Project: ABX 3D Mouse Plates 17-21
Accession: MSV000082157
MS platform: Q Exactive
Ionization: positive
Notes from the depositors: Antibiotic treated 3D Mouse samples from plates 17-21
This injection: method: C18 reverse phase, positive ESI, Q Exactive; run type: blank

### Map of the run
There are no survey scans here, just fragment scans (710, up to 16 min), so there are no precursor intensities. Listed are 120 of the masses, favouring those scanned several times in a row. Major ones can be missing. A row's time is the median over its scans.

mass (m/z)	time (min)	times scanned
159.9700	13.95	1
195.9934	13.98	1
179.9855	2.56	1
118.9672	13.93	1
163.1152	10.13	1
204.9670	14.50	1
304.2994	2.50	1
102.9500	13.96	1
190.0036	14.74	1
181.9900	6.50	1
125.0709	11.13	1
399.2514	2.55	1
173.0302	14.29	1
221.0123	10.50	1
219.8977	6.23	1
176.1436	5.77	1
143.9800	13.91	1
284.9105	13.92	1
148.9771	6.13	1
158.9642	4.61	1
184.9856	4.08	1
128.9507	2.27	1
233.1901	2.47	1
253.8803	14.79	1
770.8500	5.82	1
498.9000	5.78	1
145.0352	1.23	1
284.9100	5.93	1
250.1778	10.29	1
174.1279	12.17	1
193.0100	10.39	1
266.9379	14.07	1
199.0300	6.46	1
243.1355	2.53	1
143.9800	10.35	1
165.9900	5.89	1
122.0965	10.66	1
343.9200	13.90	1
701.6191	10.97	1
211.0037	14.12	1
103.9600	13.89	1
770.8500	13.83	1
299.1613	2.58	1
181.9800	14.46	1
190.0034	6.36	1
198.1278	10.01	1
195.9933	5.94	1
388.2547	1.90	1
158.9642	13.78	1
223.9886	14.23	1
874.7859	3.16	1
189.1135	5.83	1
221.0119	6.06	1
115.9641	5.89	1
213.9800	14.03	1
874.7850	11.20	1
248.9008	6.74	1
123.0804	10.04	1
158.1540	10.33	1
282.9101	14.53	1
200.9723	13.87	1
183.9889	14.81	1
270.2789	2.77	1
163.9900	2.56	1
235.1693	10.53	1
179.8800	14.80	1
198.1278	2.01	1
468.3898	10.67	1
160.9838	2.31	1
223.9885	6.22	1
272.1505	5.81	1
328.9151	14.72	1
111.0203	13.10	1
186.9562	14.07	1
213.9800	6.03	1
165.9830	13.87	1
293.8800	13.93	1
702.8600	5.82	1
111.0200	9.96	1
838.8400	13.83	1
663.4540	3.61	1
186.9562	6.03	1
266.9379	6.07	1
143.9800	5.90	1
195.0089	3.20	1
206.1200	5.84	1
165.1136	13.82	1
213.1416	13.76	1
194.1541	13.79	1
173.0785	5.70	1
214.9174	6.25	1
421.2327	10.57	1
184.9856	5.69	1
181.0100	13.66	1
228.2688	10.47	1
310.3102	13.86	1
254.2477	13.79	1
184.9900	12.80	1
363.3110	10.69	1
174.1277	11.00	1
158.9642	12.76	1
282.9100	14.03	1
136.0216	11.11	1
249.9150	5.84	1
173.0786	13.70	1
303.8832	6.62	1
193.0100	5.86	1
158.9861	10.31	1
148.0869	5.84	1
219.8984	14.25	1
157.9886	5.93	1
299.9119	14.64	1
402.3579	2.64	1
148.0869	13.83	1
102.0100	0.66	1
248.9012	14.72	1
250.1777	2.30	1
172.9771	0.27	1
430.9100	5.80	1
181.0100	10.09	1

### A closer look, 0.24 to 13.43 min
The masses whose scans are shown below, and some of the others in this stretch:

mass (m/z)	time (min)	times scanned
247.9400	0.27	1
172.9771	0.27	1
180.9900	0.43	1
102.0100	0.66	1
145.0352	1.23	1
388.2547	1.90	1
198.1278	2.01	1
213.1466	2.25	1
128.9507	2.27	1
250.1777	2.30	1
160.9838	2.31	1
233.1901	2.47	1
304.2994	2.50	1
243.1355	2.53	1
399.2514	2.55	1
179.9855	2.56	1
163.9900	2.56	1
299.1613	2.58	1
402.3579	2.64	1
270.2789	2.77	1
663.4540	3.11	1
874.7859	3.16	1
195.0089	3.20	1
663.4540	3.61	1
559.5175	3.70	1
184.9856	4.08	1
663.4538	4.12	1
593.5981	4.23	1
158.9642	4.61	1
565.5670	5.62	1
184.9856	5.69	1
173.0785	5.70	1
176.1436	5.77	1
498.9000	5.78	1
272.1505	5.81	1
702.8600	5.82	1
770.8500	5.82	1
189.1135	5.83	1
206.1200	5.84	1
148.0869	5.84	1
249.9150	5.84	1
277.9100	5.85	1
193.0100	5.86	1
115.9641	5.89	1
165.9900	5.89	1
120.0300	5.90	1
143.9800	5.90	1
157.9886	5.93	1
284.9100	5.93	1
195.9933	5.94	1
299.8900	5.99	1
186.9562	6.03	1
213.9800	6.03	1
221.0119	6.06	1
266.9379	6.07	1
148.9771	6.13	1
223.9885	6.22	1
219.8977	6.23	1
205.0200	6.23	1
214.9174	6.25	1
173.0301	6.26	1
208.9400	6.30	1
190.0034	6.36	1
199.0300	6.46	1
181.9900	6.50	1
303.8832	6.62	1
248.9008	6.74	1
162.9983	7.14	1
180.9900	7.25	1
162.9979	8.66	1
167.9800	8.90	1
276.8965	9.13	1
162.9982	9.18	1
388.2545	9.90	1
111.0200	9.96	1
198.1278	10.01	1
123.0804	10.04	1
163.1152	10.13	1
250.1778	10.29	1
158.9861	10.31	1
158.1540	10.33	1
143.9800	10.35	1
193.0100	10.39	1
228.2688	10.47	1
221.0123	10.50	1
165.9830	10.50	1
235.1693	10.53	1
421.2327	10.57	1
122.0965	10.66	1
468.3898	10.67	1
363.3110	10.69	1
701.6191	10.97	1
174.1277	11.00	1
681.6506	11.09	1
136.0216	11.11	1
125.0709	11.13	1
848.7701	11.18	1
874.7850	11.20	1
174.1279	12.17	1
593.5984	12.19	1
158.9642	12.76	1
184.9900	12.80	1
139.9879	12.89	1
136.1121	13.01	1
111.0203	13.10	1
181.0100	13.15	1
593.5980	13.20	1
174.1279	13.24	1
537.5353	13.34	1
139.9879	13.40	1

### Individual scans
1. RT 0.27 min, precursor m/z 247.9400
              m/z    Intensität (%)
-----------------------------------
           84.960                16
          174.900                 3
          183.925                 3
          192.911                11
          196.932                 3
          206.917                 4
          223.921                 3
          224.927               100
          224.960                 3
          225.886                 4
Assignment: Likely inorganic or metal-containing ion.

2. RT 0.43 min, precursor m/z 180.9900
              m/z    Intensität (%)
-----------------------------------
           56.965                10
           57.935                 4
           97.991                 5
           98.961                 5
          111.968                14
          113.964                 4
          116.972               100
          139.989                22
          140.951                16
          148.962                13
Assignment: Likely inorganic or metal-containing ion.

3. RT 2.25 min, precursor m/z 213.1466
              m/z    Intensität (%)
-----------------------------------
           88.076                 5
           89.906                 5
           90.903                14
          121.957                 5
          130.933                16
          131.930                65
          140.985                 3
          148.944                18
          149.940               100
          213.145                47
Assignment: Likely inorganic or metal-containing ion.

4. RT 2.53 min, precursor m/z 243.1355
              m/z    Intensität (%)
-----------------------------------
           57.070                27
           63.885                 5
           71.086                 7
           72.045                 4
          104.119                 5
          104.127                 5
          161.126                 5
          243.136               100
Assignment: Ion formula probably C14H20NaO2+.
Fragment ions: 243.136: C14H20NaO2+ (precursor); 71.086: C5H11+ loss of C9H9NaO2; 57.070: C4H9+ loss of C10H11NaO2

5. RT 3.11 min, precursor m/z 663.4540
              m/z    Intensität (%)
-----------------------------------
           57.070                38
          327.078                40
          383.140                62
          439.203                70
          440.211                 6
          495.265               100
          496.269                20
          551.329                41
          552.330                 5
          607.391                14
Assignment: [M+H]+ of C42H63O4P; probably Tris(2,4-di-tert-butylphenyl)phosphate, CC(C)(C)c1ccc(OP(=O)(Oc2ccc(C(C)(C)C)cc2C(C)(C)C)Oc2ccc(C(C)(C)C)cc2C(C)(C)C)c(C(C)(C)C)c1 or a near isomer. Likely class: Organic phosphoric acids and derivatives.
Candidates for C42H63O4P [M+H]+, with the chance of each: Tris(2,4-di-tert-butylphenyl)phosphate, CC(C)(C)c1ccc(OP(=O)(Oc2ccc(C(C)(C)C)cc2C(C)(C)C)Oc2ccc(C(C)(C)C)cc2C(C)(C)C)c(C(C)(C)C)c1, p=0.40; none of these, p=0.60
Fragment ions: 607.391: C38H56O4P+ loss of C4H8; 551.329: C34H48O4P+ loss of C8H16; 495.265: C30H40O4P+ loss of C12H24; 439.203: C26H32O4P+; 383.140: C22H24O4P+; 327.078: C18H16O4P+; 57.070: C4H9+

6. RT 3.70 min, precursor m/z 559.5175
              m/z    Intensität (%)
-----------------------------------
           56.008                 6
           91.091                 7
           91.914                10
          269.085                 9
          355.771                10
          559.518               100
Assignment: Composition C34H68N2NaO2+; not identified further. Another ion of the same compound would help confirm this.

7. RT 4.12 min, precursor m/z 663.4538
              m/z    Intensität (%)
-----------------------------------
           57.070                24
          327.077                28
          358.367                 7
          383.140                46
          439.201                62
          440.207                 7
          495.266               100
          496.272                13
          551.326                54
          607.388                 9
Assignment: Tentatively Tris(2,4-di-tert-butylphenyl)phosphate, CC(C)(C)c1ccc(OP(=O)(Oc2ccc(C(C)(C)C)cc2C(C)(C)C)Oc2ccc(C(C)(C)C)cc2C(C)(C)C)c(C(C)(C)C)c1 (C42H63O4P, [M+H]+). Likely class: Organic phosphoric acids and derivatives.
Candidates for C42H63O4P [M+H]+, with the chance of each: Tris(2,4-di-tert-butylphenyl)phosphate, CC(C)(C)c1ccc(OP(=O)(Oc2ccc(C(C)(C)C)cc2C(C)(C)C)Oc2ccc(C(C)(C)C)cc2C(C)(C)C)c(C(C)(C)C)c1, p=0.64; none of these, p=0.36
Fragment ions: 607.388: C38H56O4P+ loss of C4H8; 551.326: C34H48O4P+ loss of C8H16; 495.266: C30H40O4P+ loss of C12H24; 383.140: C22H24O4P+; 327.077: C18H16O4P+; 57.070: C4H9+

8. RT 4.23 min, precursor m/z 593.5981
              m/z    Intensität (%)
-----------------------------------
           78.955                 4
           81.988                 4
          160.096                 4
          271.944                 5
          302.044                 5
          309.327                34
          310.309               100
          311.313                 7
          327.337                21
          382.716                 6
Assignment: Tentatively CCCCCCCCCCCCCCCCCC(=O)NCCNC(=O)CCCCCCCCCCCCCCCCC or a related isomer (C38H76N2O2, [M+H]+).
Candidates for C38H76N2O2 [M+H]+, with the chance of each: CCCCCCCCCCCCCCCCCC(=O)NCCNC(=O)CCCCCCCCCCCCCCCCC, p=0.43; none of these, p=0.57
Fragment ions: 327.337: C20H43N2O+; 310.309: C20H40NO+; 309.327: C20H41N2+

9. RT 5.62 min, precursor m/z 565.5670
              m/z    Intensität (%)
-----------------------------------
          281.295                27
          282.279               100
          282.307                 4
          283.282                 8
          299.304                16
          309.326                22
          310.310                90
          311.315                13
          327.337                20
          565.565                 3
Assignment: Tentatively N-[2-(hexadecanoylamino)ethyl]octadecanamide, CCCCCCCCCCCCCCCCCC(=O)NCCNC(=O)CCCCCCCCCCCCCCC or a related isomer (C36H72N2O2, [M+H]+).
Candidates for C36H72N2O2 [M+H]+, with the chance of each: N-[2-(hexadecanoylamino)ethyl]octadecanamide, CCCCCCCCCCCCCCCCCC(=O)NCCNC(=O)CCCCCCCCCCCCCCC, p=0.43; none of these, p=0.57
Fragment ions: 565.565: C36H73N2O2+ (precursor); 327.337: C20H43N2O+; 310.310: C20H40NO+; 309.326: C20H41N2+; 282.279: C18H36NO+; 281.295: C18H37N2+

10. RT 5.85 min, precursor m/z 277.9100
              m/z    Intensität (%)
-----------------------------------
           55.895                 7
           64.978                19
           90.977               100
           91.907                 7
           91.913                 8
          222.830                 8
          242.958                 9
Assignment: Likely inorganic or metal-containing ion.

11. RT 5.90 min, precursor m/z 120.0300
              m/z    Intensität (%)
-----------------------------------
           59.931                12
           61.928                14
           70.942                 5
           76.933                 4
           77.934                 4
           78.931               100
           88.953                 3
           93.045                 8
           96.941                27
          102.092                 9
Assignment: Likely inorganic or metal-containing ion.

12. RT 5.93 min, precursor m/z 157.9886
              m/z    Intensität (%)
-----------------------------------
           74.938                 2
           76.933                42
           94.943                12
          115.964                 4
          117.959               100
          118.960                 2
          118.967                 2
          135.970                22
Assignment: Likely inorganic or metal-containing ion.

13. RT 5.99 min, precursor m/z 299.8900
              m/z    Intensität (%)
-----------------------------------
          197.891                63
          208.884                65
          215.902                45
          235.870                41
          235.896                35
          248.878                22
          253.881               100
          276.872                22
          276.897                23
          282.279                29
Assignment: Likely inorganic or metal-containing ion.

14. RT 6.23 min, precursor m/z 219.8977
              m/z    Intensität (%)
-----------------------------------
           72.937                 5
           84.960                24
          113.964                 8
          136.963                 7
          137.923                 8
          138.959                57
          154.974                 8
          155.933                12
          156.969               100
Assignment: Likely inorganic or metal-containing ion.

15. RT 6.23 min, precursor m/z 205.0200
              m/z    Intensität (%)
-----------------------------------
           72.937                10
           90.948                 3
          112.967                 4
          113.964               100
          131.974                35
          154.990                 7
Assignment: Likely inorganic or metal-containing ion.

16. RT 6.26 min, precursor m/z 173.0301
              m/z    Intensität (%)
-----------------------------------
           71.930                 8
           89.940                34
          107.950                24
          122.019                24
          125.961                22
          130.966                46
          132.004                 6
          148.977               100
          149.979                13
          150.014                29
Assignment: Likely inorganic or metal-containing ion.

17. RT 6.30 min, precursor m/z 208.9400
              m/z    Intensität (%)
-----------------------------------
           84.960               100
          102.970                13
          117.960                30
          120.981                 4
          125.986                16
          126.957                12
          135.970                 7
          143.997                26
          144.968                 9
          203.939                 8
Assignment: Likely inorganic or metal-containing ion.

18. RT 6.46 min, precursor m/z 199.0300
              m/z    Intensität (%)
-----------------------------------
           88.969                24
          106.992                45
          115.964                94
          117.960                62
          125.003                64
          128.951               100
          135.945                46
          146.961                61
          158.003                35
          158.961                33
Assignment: Likely inorganic or metal-containing ion.

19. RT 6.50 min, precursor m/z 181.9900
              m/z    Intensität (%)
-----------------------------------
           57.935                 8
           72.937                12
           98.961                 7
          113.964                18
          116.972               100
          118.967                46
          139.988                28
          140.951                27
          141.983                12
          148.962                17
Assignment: Likely inorganic or metal-containing ion.

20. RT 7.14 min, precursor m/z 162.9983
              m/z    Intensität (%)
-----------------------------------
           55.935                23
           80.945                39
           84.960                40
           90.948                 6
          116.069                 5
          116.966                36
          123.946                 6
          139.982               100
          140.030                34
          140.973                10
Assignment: Likely inorganic or metal-containing ion.

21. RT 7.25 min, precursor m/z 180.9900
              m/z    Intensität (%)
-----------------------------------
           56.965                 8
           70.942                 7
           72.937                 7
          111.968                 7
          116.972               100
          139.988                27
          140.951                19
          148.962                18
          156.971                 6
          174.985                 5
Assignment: Likely inorganic or metal-containing ion.

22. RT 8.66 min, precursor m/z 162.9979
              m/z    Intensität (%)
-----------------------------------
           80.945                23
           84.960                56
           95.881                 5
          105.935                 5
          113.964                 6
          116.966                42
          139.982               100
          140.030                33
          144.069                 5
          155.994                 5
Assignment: Likely inorganic or metal-containing ion.

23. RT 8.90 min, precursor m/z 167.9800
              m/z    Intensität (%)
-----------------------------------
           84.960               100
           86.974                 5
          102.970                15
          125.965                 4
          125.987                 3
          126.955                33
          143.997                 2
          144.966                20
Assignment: Likely inorganic or metal-containing ion.

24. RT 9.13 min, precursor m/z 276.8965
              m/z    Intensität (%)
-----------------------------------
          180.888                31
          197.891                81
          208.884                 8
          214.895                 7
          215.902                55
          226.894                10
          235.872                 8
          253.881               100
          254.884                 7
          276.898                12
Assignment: Likely inorganic or metal-containing ion.

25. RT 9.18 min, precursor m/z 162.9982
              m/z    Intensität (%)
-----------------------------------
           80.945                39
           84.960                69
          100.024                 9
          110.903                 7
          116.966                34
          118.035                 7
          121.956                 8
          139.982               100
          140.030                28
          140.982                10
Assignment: Likely inorganic or metal-containing ion.

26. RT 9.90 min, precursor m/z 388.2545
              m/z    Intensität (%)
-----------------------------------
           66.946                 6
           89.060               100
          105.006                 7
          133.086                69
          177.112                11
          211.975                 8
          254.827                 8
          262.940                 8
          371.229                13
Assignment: [M+NH4]+ of C16H34O9; probably Octaethylene glycol, OCCOCCOCCOCCOCCOCCOCCOCCO or a near isomer. Likely class: Organooxygen compounds.
Candidates for C16H34O9 [M+NH4]+, with the chance of each: Octaethylene glycol, OCCOCCOCCOCCOCCOCCOCCOCCO, p=0.44; none of these, p=0.56
Fragment ions: 371.229: C16H35O9+ loss of NH3; 177.112: C8H17O4+; 133.086: C6H13O3+; 89.060: C4H9O2+

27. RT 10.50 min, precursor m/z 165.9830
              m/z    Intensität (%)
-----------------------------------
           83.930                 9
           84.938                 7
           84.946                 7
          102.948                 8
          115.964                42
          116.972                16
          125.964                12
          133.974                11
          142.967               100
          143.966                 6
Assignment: Likely inorganic or metal-containing ion.

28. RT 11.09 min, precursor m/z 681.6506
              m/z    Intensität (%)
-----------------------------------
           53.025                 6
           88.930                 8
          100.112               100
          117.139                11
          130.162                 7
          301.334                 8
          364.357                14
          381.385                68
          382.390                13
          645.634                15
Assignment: Ion C42H85N2O4+, likely [M+H]+ of C42H84N2O4; structure open. Likely class: Fatty Acyls.
Fragment ions: 381.385: C24H49N2O+; 364.357: C24H46NO+; 117.139: C6H17N2+; 100.112: C6H14N+

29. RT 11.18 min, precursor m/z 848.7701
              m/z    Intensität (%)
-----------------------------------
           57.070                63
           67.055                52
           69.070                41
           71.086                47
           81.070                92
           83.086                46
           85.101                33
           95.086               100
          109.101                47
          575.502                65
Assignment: Lipid: TG 50:2 (C53H98O6, [M+NH4]+). Sum composition; the individual chains are not resolved.
Fragment ions: 575.502: C37H67O4+; 109.101: C8H13+; 95.086: C7H11+; 85.101: C6H13+; 83.086: C6H11+; 81.070: C6H9+; 71.086: C5H11+; 69.070: C5H9+; 67.055: C5H7+; 57.070: C4H9+

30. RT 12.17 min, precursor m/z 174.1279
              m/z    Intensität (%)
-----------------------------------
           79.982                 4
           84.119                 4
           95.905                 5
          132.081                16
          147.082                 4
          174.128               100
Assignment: Ion C12H16N+, likely [M+H]+ of C12H15N; structure open.

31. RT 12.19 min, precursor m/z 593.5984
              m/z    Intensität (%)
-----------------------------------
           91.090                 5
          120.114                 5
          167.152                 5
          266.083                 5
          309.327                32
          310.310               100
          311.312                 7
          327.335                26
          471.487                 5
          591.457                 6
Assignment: Tentatively CCCCCCCCCCCCCCCCCC(=O)NCCNC(=O)CCCCCCCCCCCCCCCCC or a related isomer (C38H76N2O2, [M+H]+). Likely class: Fatty Acyls.
Candidates for C38H76N2O2 [M+H]+, with the chance of each: CCCCCCCCCCCCCCCCCC(=O)NCCNC(=O)CCCCCCCCCCCCCCCCC, p=0.44; none of these, p=0.56
Fragment ions: 471.487: C29H63N2O2+ loss of C9H14; 310.310: C20H40NO+; 309.327: C20H41N2+

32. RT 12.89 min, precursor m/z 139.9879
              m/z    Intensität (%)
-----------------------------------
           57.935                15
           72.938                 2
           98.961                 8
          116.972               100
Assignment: Likely inorganic or metal-containing ion. This scan alone may not settle the call.

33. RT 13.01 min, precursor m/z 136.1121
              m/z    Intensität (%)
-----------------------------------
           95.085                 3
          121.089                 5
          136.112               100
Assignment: Composition C9H14N+; not identified further. This scan alone may not settle the call.
Fragment ions: 136.112: C9H14N+ (precursor); 121.089: C8H11N+•; 95.085: C7H11+ loss of C2H3N

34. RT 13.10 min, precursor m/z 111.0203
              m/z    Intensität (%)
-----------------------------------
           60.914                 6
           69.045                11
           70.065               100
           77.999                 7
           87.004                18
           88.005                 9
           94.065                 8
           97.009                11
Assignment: Unknown.

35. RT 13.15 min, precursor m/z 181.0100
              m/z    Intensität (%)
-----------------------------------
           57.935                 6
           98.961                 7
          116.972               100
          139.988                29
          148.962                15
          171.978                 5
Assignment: Likely inorganic or metal-containing ion.

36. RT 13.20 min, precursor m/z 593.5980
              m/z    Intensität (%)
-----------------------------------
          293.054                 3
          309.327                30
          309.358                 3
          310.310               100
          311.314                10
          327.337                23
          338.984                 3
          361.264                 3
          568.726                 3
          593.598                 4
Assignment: Tentatively CCCCCCCCCCCCCCCCCC(=O)NCCNC(=O)CCCCCCCCCCCCCCCCC or a related isomer (C38H76N2O2, [M+H]+). Likely class: Fatty Acyls.
Candidates for C38H76N2O2 [M+H]+, with the chance of each: CCCCCCCCCCCCCCCCCC(=O)NCCNC(=O)CCCCCCCCCCCCCCCCC, p=0.44; none of these, p=0.56
Fragment ions: 593.598: C38H77N2O2+ (precursor); 327.337: C20H43N2O+; 310.310: C20H40NO+; 309.327: C20H41N2+

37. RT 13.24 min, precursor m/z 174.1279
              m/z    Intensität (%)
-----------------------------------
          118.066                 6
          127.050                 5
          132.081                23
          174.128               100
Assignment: Ion C12H16N+, likely [M+H]+ of C12H15N; structure open.
Fragment ions: 174.128: C12H16N+ (precursor); 132.081: C9H10N+ loss of C3H6; 118.066: C8H8N+ loss of C4H8

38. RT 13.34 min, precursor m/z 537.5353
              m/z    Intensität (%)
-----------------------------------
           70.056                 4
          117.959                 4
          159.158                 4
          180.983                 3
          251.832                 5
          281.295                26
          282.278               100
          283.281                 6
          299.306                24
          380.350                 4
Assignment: Tentatively N-[2-(hexadecanoylamino)ethyl]hexadecanamide, CCCCCCCCCCCCCCCC(=O)NCCNC(=O)CCCCCCCCCCCCCCC or a related isomer (C34H68N2O2, [M+H]+). Likely class: Fatty Acyls.
Candidates for C34H68N2O2 [M+H]+, with the chance of each: N-[2-(hexadecanoylamino)ethyl]hexadecanamide, CCCCCCCCCCCCCCCC(=O)NCCNC(=O)CCCCCCCCCCCCCCC, p=0.39; none of these, p=0.61
Fragment ions: 299.306: C18H39N2O+; 282.278: C18H36NO+; 281.295: C18H37N2+

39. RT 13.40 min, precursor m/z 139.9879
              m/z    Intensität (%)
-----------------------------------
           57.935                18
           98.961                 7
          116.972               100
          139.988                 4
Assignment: Likely inorganic or metal-containing ion. This scan alone may not settle the call.

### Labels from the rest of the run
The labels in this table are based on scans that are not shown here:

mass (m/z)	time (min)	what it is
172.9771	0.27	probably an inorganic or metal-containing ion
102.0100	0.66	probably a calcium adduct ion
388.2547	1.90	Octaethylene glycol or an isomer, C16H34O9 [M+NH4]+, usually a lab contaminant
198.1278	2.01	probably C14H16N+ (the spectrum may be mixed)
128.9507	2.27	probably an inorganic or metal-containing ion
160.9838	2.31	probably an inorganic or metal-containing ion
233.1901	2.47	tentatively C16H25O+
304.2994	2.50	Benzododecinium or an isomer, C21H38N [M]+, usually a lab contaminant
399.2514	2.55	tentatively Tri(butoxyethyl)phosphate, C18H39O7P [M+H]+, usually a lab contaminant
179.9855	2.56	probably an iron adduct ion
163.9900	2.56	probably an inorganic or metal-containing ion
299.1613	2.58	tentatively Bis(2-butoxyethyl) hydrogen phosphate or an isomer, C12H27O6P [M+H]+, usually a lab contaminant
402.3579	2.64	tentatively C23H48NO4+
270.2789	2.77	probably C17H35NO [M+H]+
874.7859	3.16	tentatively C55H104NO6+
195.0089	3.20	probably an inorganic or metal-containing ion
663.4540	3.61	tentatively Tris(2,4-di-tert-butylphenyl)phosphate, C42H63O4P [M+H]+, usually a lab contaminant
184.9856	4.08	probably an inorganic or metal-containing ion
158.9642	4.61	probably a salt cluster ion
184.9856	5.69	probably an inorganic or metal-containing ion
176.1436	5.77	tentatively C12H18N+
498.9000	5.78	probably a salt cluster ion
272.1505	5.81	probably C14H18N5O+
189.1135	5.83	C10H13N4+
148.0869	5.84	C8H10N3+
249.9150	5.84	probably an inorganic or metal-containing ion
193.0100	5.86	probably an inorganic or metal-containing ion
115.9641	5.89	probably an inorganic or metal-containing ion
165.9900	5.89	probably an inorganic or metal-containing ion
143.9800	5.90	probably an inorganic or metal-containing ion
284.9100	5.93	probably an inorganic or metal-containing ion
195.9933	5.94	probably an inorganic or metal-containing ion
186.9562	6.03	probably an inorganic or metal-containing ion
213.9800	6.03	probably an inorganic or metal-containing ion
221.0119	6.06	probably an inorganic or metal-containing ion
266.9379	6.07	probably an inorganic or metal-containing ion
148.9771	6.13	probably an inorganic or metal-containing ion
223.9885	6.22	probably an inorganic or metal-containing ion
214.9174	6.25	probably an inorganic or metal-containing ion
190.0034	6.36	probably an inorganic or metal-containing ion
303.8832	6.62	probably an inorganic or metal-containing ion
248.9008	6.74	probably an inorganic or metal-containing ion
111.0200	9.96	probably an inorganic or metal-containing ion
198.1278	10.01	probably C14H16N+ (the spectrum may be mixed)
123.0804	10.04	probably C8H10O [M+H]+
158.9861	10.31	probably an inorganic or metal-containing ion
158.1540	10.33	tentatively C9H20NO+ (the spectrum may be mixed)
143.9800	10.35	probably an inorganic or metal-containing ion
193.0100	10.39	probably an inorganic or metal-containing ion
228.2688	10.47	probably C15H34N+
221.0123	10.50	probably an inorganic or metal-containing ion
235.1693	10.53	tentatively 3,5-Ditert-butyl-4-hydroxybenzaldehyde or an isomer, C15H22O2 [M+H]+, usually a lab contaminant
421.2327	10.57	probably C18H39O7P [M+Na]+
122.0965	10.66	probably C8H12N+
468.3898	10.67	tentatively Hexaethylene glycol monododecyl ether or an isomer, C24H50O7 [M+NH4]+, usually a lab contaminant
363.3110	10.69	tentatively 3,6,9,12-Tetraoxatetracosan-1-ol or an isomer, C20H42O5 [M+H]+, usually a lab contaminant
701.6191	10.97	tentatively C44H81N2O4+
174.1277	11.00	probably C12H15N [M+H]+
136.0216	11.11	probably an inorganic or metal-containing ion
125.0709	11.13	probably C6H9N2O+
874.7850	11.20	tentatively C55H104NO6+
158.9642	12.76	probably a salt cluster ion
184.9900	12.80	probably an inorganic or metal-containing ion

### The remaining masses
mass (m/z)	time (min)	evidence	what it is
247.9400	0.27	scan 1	probably an inorganic or metal-containing ion
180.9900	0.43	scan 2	probably an inorganic or metal-containing ion
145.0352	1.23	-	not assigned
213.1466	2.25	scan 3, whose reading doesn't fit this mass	not assigned
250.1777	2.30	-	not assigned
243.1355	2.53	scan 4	tentatively C14H20NaO2+
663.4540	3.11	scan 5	likely Tris(2,4-di-tert-butylphenyl)phosphate or an isomer, C42H63O4P [M+H]+, usually a lab contaminant
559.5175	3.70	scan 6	probably C34H68N2NaO2+
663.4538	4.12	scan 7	tentatively Tris(2,4-di-tert-butylphenyl)phosphate, C42H63O4P [M+H]+, usually a lab contaminant
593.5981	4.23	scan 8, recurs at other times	tentatively CCCCCCCCCCCCCCCCCC(=O)NCCNC(=O)CCCCCCCCCCCCCCCCC or an isomer, C38H76N2O2 [M+H]+, usually a lab contaminant (perhaps background, or a peak's tail)
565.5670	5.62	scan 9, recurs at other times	tentatively N-[2-(hexadecanoylamino)ethyl]octadecanamide or an isomer, C36H72N2O2 [M+H]+, usually a lab contaminant (perhaps background, or a peak's tail)
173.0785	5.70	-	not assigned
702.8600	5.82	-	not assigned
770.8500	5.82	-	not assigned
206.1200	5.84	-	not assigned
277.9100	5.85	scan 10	probably an inorganic or metal-containing ion
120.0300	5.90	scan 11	probably an inorganic or metal-containing ion
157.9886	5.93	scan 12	probably an inorganic or metal-containing ion
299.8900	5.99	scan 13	probably an inorganic or metal-containing ion
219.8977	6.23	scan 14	probably an inorganic or metal-containing ion
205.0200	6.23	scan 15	probably an inorganic or metal-containing ion
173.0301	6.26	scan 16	probably an inorganic or metal-containing ion
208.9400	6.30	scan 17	probably an inorganic or metal-containing ion
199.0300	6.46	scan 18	probably an inorganic or metal-containing ion
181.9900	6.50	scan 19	probably an inorganic or metal-containing ion
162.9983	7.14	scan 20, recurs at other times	probably an inorganic or metal-containing ion (perhaps background, or a peak's tail)
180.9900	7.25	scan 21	probably an inorganic or metal-containing ion
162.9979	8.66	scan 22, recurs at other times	probably an inorganic or metal-containing ion (perhaps background, or a peak's tail)
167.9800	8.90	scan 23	probably an inorganic or metal-containing ion
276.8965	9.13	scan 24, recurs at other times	probably an inorganic or metal-containing ion (perhaps background, or a peak's tail)
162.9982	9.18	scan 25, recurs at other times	probably an inorganic or metal-containing ion (perhaps background, or a peak's tail)
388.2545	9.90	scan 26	likely Octaethylene glycol or an isomer, C16H34O9 [M+NH4]+, usually a lab contaminant
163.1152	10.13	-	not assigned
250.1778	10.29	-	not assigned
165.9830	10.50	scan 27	probably an inorganic or metal-containing ion
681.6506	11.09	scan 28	probably C42H84N2O4 [M+H]+
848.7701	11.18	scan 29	TG 50:2, C53H98O6 [M+NH4]+
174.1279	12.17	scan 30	probably C12H15N [M+H]+
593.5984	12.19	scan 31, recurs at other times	tentatively CCCCCCCCCCCCCCCCCC(=O)NCCNC(=O)CCCCCCCCCCCCCCCCC or an isomer, C38H76N2O2 [M+H]+, usually a lab contaminant (perhaps background, or a peak's tail)
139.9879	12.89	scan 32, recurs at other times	probably an inorganic or metal-containing ion (perhaps background, or a peak's tail)
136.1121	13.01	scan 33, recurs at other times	probably C9H14N+ (perhaps background, or a peak's tail)
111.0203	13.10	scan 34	not assigned
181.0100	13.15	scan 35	probably an inorganic or metal-containing ion
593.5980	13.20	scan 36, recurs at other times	tentatively CCCCCCCCCCCCCCCCCC(=O)NCCNC(=O)CCCCCCCCCCCCCCCCC or an isomer, C38H76N2O2 [M+H]+, usually a lab contaminant (perhaps background, or a peak's tail)
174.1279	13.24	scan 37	probably C12H15N [M+H]+
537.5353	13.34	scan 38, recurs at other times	tentatively N-[2-(hexadecanoylamino)ethyl]hexadecanamide or an isomer, C34H68N2O2 [M+H]+, usually a lab contaminant (perhaps background, or a peak's tail)
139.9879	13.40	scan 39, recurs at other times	probably an inorganic or metal-containing ion (perhaps background, or a peak's tail)